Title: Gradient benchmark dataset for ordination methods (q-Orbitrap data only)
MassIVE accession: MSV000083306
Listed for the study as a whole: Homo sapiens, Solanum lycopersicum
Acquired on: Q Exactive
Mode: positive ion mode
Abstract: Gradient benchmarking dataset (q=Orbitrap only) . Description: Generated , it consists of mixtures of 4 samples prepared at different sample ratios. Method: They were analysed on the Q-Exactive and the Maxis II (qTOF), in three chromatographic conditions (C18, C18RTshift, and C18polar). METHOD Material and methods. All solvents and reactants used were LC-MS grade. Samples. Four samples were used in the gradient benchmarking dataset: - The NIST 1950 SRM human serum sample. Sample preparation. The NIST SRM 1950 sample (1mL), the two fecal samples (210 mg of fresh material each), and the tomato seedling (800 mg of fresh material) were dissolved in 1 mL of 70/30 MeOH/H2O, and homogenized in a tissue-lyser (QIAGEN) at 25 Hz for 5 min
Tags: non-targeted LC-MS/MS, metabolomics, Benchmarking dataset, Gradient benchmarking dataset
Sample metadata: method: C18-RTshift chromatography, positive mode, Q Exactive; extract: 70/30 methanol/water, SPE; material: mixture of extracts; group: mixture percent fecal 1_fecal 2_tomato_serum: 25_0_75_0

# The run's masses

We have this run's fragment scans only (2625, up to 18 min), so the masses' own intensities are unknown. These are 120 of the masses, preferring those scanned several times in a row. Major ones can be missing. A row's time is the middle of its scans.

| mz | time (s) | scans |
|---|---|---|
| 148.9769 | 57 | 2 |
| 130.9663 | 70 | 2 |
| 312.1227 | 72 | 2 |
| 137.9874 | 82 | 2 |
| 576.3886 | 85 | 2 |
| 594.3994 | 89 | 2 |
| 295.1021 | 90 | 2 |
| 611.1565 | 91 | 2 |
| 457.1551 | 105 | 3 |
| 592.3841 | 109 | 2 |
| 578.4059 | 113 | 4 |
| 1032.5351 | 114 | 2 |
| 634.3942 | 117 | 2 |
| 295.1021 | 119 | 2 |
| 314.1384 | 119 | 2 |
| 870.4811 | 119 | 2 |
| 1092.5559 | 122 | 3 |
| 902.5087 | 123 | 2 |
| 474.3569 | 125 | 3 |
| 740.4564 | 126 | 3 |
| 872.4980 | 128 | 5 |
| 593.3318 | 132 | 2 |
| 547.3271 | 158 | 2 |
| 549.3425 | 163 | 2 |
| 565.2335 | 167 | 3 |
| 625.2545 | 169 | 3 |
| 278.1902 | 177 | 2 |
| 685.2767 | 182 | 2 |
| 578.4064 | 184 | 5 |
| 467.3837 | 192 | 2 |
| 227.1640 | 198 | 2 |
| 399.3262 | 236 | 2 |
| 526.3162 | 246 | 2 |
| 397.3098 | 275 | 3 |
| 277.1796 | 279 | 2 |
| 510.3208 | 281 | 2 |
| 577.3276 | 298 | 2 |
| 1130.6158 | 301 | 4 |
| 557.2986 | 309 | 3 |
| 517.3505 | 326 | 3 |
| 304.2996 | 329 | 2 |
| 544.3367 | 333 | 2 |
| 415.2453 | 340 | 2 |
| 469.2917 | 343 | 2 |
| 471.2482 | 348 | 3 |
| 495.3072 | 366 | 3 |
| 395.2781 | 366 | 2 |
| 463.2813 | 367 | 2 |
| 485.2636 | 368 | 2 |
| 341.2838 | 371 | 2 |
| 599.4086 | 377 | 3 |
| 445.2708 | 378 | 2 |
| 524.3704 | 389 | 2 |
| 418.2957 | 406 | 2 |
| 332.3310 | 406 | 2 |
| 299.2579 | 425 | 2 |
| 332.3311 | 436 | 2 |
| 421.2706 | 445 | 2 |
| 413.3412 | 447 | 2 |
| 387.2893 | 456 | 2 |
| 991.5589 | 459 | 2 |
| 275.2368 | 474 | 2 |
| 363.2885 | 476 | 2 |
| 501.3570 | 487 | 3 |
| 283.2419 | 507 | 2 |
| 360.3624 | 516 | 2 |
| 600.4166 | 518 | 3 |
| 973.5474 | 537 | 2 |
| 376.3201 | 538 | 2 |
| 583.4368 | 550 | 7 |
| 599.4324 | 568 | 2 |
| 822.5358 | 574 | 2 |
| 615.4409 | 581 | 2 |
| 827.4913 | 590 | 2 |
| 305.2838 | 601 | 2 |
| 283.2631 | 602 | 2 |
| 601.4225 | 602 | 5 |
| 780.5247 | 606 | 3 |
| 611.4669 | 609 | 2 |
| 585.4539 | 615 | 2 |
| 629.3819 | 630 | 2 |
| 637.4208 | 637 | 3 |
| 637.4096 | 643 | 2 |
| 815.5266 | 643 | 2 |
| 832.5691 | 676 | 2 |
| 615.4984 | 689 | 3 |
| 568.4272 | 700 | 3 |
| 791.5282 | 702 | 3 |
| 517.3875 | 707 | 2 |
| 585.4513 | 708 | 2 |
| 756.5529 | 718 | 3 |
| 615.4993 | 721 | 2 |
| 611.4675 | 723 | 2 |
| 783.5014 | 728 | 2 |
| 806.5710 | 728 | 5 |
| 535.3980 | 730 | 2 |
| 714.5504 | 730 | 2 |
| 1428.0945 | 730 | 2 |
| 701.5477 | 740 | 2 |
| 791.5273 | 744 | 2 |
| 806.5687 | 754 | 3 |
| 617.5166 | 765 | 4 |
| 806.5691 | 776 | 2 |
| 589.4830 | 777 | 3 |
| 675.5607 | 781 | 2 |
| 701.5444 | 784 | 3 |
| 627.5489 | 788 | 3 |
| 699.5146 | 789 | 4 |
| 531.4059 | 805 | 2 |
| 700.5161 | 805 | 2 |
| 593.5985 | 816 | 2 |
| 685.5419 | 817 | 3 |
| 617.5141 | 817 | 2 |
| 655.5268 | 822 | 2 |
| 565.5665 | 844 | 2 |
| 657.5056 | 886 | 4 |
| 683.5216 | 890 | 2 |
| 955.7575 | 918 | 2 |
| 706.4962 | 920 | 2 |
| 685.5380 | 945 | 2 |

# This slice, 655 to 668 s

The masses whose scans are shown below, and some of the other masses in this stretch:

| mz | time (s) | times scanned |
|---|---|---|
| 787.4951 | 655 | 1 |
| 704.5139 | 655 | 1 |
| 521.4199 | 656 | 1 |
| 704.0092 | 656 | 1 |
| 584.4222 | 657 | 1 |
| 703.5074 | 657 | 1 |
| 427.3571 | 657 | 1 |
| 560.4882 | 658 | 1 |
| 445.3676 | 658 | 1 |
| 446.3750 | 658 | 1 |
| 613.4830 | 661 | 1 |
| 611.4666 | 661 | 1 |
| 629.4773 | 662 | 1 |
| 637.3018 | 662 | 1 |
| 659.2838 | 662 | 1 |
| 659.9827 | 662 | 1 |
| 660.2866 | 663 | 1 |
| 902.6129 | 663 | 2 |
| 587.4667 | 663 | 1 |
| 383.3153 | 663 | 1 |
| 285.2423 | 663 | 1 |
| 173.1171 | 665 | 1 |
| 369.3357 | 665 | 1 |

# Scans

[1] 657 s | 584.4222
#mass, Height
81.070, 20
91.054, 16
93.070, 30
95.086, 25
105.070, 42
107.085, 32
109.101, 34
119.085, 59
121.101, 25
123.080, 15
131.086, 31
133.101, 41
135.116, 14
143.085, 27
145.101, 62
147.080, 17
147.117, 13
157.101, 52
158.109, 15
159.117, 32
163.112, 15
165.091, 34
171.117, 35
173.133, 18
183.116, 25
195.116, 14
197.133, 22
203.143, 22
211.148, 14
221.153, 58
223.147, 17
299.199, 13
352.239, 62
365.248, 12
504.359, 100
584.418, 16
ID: By mass alone: 173.133 C13H17+, 171.117 C13H15+, 165.091 C10H13O2+, 163.112 C11H15O+, 159.117 C12H15+, 157.101 C12H13+, 145.101 C11H13+, 143.085 C11H11+, 131.086 C10H11+, 123.080 C8H11O+, 119.085 C9H11+, 109.101 C8H13+, 107.085 C8H11+, 105.070 C8H9+, 95.086 C7H11+, 93.070 C7H9+, 91.054 C7H7+, 81.070 C6H9+. Candidate ion formulas, none certain: C36H59NO3P+ 0.16. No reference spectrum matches.

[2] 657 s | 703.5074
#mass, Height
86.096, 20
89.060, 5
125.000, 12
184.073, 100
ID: By mass alone: 89.060 C4H9O2+, 86.096 C5H12N+. Formula: undetermined. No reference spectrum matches.

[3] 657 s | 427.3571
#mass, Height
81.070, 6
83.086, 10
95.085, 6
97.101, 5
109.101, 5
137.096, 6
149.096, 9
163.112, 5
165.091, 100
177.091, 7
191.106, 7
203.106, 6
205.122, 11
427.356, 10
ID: Ion formula C29H47O2+; adduct and structure open. Class: Prenol lipids.
Annotated peaks:
  427.356 C29H47O2+ (precursor)
  205.122 C13H17O2+
  203.106 C13H15O2+
  191.106 C12H15O2+
  177.091 C11H13O2+
  165.091 C10H13O2+
  163.112 C11H15O+
  149.096 C10H13O+
  137.096 C9H13O+
  109.101 C8H13+
  97.101 C7H13+
  95.085 C7H11+
  83.086 C6H11+
  81.070 C6H9+

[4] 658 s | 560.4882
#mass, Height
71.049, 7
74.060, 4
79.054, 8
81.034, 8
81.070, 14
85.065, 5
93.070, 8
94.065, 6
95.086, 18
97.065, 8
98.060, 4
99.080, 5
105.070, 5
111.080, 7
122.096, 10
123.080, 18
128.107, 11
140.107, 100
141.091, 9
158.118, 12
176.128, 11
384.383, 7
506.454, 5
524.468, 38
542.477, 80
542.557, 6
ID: Best formula C32H65NO6 as [M+H]+; not identified further.
Annotated peaks:
  542.477 C32H64NO5+ loss of H2O
  524.468 C32H62NO4+ loss of 2 H2O
  384.383 C24H50NO2+
  176.128 C8H18NO3+
  158.118 C8H16NO2+
  141.091 C8H13O2+
  140.107 C8H14NO+
  128.107 C7H14NO+
  123.080 C8H11O+
  122.096 C8H12N+
  111.080 C7H11O+
  105.070 C8H9+
  99.080 C6H11O+
  98.060 C5H8NO+
  97.065 C6H9O+
  95.086 C7H11+
  94.065 C6H8N+
  93.070 C7H9+
  85.065 C5H9O+
  81.070 C6H9+
  81.034 C5H5O+
  79.054 C6H7+
  74.060 C3H8NO+
  71.049 C4H7O+

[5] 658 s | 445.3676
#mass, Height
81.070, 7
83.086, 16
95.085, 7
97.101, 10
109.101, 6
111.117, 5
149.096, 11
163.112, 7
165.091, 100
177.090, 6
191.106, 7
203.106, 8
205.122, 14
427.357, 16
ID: Ion formula C29H49O3+; adduct and structure open. Class: Prenol lipids.
Annotated peaks:
  427.357 C29H47O2+ loss of H2O
  205.122 C13H17O2+
  203.106 C13H15O2+
  191.106 C12H15O2+
  177.090 C11H13O2+
  165.091 C10H13O2+
  163.112 C11H15O+
  149.096 C10H13O+
  111.117 C8H15+
  109.101 C8H13+
  97.101 C7H13+
  95.085 C7H11+
  83.086 C6H11+
  81.070 C6H9+

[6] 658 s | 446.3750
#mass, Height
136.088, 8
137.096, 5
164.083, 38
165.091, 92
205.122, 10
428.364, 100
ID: Mass differences fit H2O to 428.364. Candidate ion formulas, none certain: C27H48N3O2+ 0.63. The first would be C27H47N3O2 as [M+H]+. Under C27H48N3O2+: assigned product ions: 428.364 C27H46N3O+, 205.122 C13H17O2+, 165.091 C10H13O2+, 137.096 C9H13O+. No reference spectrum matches.

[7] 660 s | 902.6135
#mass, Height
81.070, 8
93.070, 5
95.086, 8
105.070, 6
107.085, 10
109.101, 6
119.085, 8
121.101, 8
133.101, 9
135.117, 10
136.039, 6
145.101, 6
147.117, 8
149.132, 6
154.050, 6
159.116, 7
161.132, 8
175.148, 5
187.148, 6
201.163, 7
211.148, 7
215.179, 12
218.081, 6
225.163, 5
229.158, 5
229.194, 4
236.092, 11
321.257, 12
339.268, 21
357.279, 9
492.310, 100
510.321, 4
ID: Best ion formula, uncertain: C55H84NO9+.
Annotated peaks:
  510.321 C31H44NO5+
  492.310 C31H42NO4+
  357.279 C24H37O2+
  339.268 C24H35O+
  321.257 C24H33+
  236.092 C12H14NO4+
  229.194 C17H25+
  229.158 C16H21O+
  225.163 C17H21+
  218.081 C12H12NO3+
  215.179 C16H23+
  211.148 C16H19+
  201.163 C15H21+
  187.148 C14H19+
  175.148 C13H19+
  161.132 C12H17+
  159.116 C12H15+
  154.050 C7H8NO3+
  149.132 C11H17+
  145.101 C11H13+
  136.039 C7H6NO2+
  119.085 C9H11+
  109.101 C8H13+
  107.085 C8H11+
  105.070 C8H9+
  95.086 C7H11+
  93.070 C7H9+
  81.070 C6H9+

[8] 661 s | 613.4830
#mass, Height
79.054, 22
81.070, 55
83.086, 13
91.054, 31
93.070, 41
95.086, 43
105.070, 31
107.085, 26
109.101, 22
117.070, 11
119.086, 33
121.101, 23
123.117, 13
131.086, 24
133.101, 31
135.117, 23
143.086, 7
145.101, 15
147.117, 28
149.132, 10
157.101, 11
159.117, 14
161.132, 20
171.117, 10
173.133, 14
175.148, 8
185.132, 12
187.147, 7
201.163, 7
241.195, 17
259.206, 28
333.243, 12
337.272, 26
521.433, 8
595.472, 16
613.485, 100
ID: C39H65O5+; most likely C39H64O5 as [M+H]+. No structure assigned. Class: Glycerolipids.
Annotated peaks:
  613.485 C39H65O5+ (precursor)
  595.472 C39H63O4+ loss of H2O
  521.433 C36H57O2+ loss of C3H8O3
  337.272 C21H37O3+
  333.243 C21H33O3+
  259.206 C18H27O+
  241.195 C18H25+
  201.163 C15H21+
  187.147 C14H19+
  185.132 C14H17+
  175.148 C13H19+
  173.133 C13H17+
  171.117 C13H15+
  161.132 C12H17+
  159.117 C12H15+
  157.101 C12H13+
  149.132 C11H17+
  145.101 C11H13+
  143.086 C11H11+
  131.086 C10H11+
  119.086 C9H11+
  117.070 C9H9+
  109.101 C8H13+
  107.085 C8H11+
  105.070 C8H9+
  95.086 C7H11+
  93.070 C7H9+
  91.054 C7H7+
  83.086 C6H11+
  81.070 C6H9+
  79.054 C6H7+

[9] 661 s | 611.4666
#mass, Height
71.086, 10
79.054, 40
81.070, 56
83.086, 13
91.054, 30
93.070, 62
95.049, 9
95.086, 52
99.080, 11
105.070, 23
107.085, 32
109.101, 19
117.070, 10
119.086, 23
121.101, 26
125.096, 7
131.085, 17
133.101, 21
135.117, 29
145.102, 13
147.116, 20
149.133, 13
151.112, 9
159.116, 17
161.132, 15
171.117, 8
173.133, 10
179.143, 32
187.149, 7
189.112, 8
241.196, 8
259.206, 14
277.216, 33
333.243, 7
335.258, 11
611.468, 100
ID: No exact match. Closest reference: DG 36:6 ([M+H-H2O]+ 595.4721), shifted by +15.9949 (+O). Ion formula C39H63O5+. Suggests an extra oxygen (hydroxylated or oxidized form). Treat the relationship as a lead only.
Annotated peaks:
  611.468 C39H63O5+ (precursor)
  333.243 C21H33O3+
  277.216 C18H29O2+
  189.112 C9H17O4+
  179.143 C12H19O+
  173.133 C13H17+
  171.117 C13H15+
  161.132 C12H17+
  159.116 C12H15+
  151.112 C10H15O+
  149.133 C11H17+
  145.102 C11H13+
  131.085 C10H11+
  125.096 C8H13O+
  119.086 C9H11+
  117.070 C9H9+
  109.101 C8H13+
  107.085 C8H11+
  105.070 C8H9+
  99.080 C6H11O+
  95.086 C7H11+
  95.049 C6H7O+
  93.070 C7H9+
  91.054 C7H7+
  83.086 C6H11+
  81.070 C6H9+
  79.054 C6H7+

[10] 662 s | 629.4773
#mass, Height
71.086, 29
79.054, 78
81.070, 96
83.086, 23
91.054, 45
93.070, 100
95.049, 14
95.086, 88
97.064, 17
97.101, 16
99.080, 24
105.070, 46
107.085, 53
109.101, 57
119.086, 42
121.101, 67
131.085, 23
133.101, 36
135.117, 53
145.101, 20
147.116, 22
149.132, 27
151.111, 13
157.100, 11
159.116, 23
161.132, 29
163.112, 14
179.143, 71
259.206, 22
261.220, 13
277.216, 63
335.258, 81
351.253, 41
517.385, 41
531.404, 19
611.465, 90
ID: Best ion formula, uncertain: C39H65O6+.
Annotated peaks:
  611.465 C39H63O5+ loss of H2O
  531.404 C33H55O5+ loss of C6H10O
  351.253 C21H35O4+
  335.258 C21H35O3+
  277.216 C18H29O2+
  259.206 C18H27O+
  179.143 C12H19O+
  163.112 C11H15O+
  161.132 C12H17+
  159.116 C12H15+
  157.100 C12H13+
  151.111 C10H15O+
  149.132 C11H17+
  145.101 C11H13+
  131.085 C10H11+
  119.086 C9H11+
  109.101 C8H13+
  107.085 C8H11+
  105.070 C8H9+
  99.080 C6H11O+
  97.101 C7H13+
  97.064 C6H9O+
  95.086 C7H11+
  95.049 C6H7O+
  93.070 C7H9+
  91.054 C7H7+
  83.086 C6H11+
  81.070 C6H9+
  79.054 C6H7+
  71.086 C5H11+

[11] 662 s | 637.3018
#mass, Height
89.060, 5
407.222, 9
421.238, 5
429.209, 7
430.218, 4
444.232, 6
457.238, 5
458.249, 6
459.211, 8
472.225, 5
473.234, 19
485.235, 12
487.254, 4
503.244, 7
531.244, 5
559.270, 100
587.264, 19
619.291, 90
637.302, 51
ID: C37H41N4O6+; most likely C37H40N4O6 as [M+H]+. No structure assigned. Class: Tetrapyrroles and derivatives.
Annotated peaks:
  637.302 C37H41N4O6+ (precursor)
  619.291 C37H39N4O5+ loss of H2O
  587.264 C36H35N4O4+
  559.270 C35H35N4O3+ loss of C2H6O3
  503.244 C32H31N4O2+
  487.254 C25H35N4O6+
  485.235 C34H31NO2+•
  473.234 C31H29N4O+
  458.249 C33H32NO+
  444.232 C32H30NO+

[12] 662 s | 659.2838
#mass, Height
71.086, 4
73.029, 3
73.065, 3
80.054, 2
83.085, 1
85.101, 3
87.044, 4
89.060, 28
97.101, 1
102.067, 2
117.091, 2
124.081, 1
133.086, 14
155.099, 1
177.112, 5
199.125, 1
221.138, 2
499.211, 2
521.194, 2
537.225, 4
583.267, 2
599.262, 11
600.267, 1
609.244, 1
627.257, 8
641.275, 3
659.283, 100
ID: Appears at about the same time as scan 11, and the two masses fit one molecule, C37H40N4O6, as [M+H]+ there and [M+Na]+ here. That would make the ion C37H40N4NaO6+.
Annotated peaks:
  659.283 C37H40N4NaO6+ (precursor)
  627.257 C36H36N4NaO5+ loss of CH4O
  599.262 C35H36N4NaO4+ loss of C2H4O2
  583.267 C35H36N4NaO3+ loss of C2H4O3
  117.091 C6H13O2+
  97.101 C7H13+
  87.044 C4H7O2+
  85.101 C6H13+
  83.085 C6H11+
  73.065 C4H9O+
  73.029 C3H5O2+
  71.086 C5H11+

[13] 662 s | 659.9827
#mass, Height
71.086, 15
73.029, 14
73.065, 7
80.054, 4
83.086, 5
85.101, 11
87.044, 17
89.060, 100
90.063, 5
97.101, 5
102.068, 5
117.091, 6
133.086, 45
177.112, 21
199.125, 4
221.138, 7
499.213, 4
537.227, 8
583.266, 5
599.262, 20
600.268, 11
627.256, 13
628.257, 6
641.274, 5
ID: By mass alone: 117.091 C6H13O2+, 89.060 C4H9O2+, 87.044 C4H7O2+, 85.101 C6H13+, 83.086 C6H11+, 73.065 C4H9O+, 73.029 C3H5O2+, 71.086 C5H11+. Formula: undetermined. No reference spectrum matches.

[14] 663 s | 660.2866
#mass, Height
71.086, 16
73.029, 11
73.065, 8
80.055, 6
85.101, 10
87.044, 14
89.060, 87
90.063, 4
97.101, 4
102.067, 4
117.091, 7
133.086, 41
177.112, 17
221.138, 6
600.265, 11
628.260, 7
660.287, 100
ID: Level 4: C30H46NO15+.
Annotated peaks:
  660.287 C30H46NO15+ (precursor)
  628.260 C29H42NO14+ loss of CH4O
  600.265 C28H42NO13+ loss of C2H4O2
  221.138 C10H21O5+
  177.112 C8H17O4+
  117.091 C6H13O2+
  97.101 C7H13+
  89.060 C4H9O2+
  87.044 C4H7O2+
  85.101 C6H13+
  73.065 C4H9O+
  73.029 C3H5O2+
  71.086 C5H11+

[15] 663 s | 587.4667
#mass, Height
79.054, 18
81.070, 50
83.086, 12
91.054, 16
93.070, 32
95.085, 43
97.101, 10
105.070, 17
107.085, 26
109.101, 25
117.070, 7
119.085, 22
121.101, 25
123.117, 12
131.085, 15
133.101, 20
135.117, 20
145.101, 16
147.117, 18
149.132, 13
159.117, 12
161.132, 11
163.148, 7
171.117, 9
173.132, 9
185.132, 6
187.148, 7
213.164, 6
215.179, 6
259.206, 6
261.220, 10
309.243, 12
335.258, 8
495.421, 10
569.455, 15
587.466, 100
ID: Best ion formula, uncertain: C37H63O5+.
Annotated peaks:
  587.466 C37H63O5+ (precursor)
  569.455 C37H61O4+ loss of H2O
  335.258 C21H35O3+
  309.243 C19H33O3+
  261.220 C18H29O+
  259.206 C18H27O+
  215.179 C16H23+
  213.164 C16H21+
  187.148 C14H19+
  185.132 C14H17+
  173.132 C13H17+
  171.117 C13H15+
  163.148 C12H19+
  161.132 C12H17+
  159.117 C12H15+
  149.132 C11H17+
  145.101 C11H13+
  131.085 C10H11+
  119.085 C9H11+
  117.070 C9H9+
  109.101 C8H13+
  107.085 C8H11+
  105.070 C8H9+
  97.101 C7H13+
  95.085 C7H11+
  93.070 C7H9+
  91.054 C7H7+
  83.086 C6H11+
  81.070 C6H9+
  79.054 C6H7+

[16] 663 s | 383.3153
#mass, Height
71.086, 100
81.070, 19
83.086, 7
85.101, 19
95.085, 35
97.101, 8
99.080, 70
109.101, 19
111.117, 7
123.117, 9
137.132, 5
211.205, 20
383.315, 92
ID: Ion formula C23H43O4+; adduct and structure open. Class: Glycerolipids.
Annotated peaks:
  383.315 C23H43O4+ (precursor)
  211.205 C14H27O+
  137.132 C10H17+
  111.117 C8H15+
  109.101 C8H13+
  99.080 C6H11O+
  97.101 C7H13+
  95.085 C7H11+
  85.101 C6H13+
  83.086 C6H11+
  81.070 C6H9+
  71.086 C5H11+

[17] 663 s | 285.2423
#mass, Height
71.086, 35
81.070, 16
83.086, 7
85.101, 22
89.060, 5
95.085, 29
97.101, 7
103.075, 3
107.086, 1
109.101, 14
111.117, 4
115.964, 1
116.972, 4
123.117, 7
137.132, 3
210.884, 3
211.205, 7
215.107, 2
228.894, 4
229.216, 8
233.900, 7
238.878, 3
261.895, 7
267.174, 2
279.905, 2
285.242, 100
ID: Ion formula C17H33O3+; adduct and structure open.
Annotated peaks:
  285.242 C17H33O3+ (precursor)
  229.216 C14H29O2+ loss of C3H4O
  211.205 C14H27O+ loss of C3H6O2
  137.132 C10H17+
  111.117 C8H15+
  109.101 C8H13+
  107.086 C8H11+
  103.075 C5H11O2+
  97.101 C7H13+
  95.085 C7H11+
  85.101 C6H13+
  83.086 C6H11+
  81.070 C6H9+
  71.086 C5H11+

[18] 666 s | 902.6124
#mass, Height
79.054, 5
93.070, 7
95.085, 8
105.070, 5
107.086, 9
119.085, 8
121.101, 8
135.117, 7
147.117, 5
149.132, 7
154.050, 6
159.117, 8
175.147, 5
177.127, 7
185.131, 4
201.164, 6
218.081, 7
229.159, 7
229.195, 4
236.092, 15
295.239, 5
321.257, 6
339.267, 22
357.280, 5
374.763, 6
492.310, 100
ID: Best ion formula, uncertain: C55H84NO9+.
Annotated peaks:
  492.310 C31H42NO4+
  339.267 C24H35O+
  321.257 C24H33+
  236.092 C12H14NO4+
  229.195 C17H25+
  229.159 C16H21O+
  218.081 C12H12NO3+
  201.164 C15H21+
  185.131 C14H17+
  177.127 C12H17O+
  175.147 C13H19+
  159.117 C12H15+
  154.050 C7H8NO3+
  149.132 C11H17+
  119.085 C9H11+
  107.086 C8H11+
  105.070 C8H9+
  95.085 C7H11+
  93.070 C7H9+
  79.054 C6H7+

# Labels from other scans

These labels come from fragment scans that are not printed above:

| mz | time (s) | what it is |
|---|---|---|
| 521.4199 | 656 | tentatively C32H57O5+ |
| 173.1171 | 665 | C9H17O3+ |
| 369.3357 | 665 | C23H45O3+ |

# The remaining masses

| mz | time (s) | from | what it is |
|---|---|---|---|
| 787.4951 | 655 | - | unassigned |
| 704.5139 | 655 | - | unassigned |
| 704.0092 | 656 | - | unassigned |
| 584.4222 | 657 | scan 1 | unassigned |
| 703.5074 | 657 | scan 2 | unassigned |
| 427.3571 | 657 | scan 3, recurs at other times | C29H47O2+ (perhaps background, or a peak's tail) |
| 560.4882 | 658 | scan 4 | probably C32H65NO6 [M+H]+ |
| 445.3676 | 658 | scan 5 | C29H49O3+ |
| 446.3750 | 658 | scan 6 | unassigned |
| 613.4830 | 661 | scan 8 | probably C39H64O5 [M+H]+ |
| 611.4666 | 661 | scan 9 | C39H63O5+ |
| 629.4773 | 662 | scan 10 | tentatively C39H65O6+ |
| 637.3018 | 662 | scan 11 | probably C37H40N4O6 [M+H]+ |
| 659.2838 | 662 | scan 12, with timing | probably [M+Na]+ of the molecule that gives 637.3018 (C37H40N4O6) |
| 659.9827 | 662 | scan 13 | unassigned |
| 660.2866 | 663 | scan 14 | C30H46NO15+ |
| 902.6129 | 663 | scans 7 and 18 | tentatively C55H84NO9+ |
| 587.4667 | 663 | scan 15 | tentatively C37H63O5+ |
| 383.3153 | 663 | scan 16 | C23H43O4+ |
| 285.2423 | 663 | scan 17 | C17H33O3+ |

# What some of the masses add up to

- At 662 s, 2 masses probably come from one molecule, C37H40N4O6: 637.3018 [M+H]+ and 659.2838 [M+Na]+.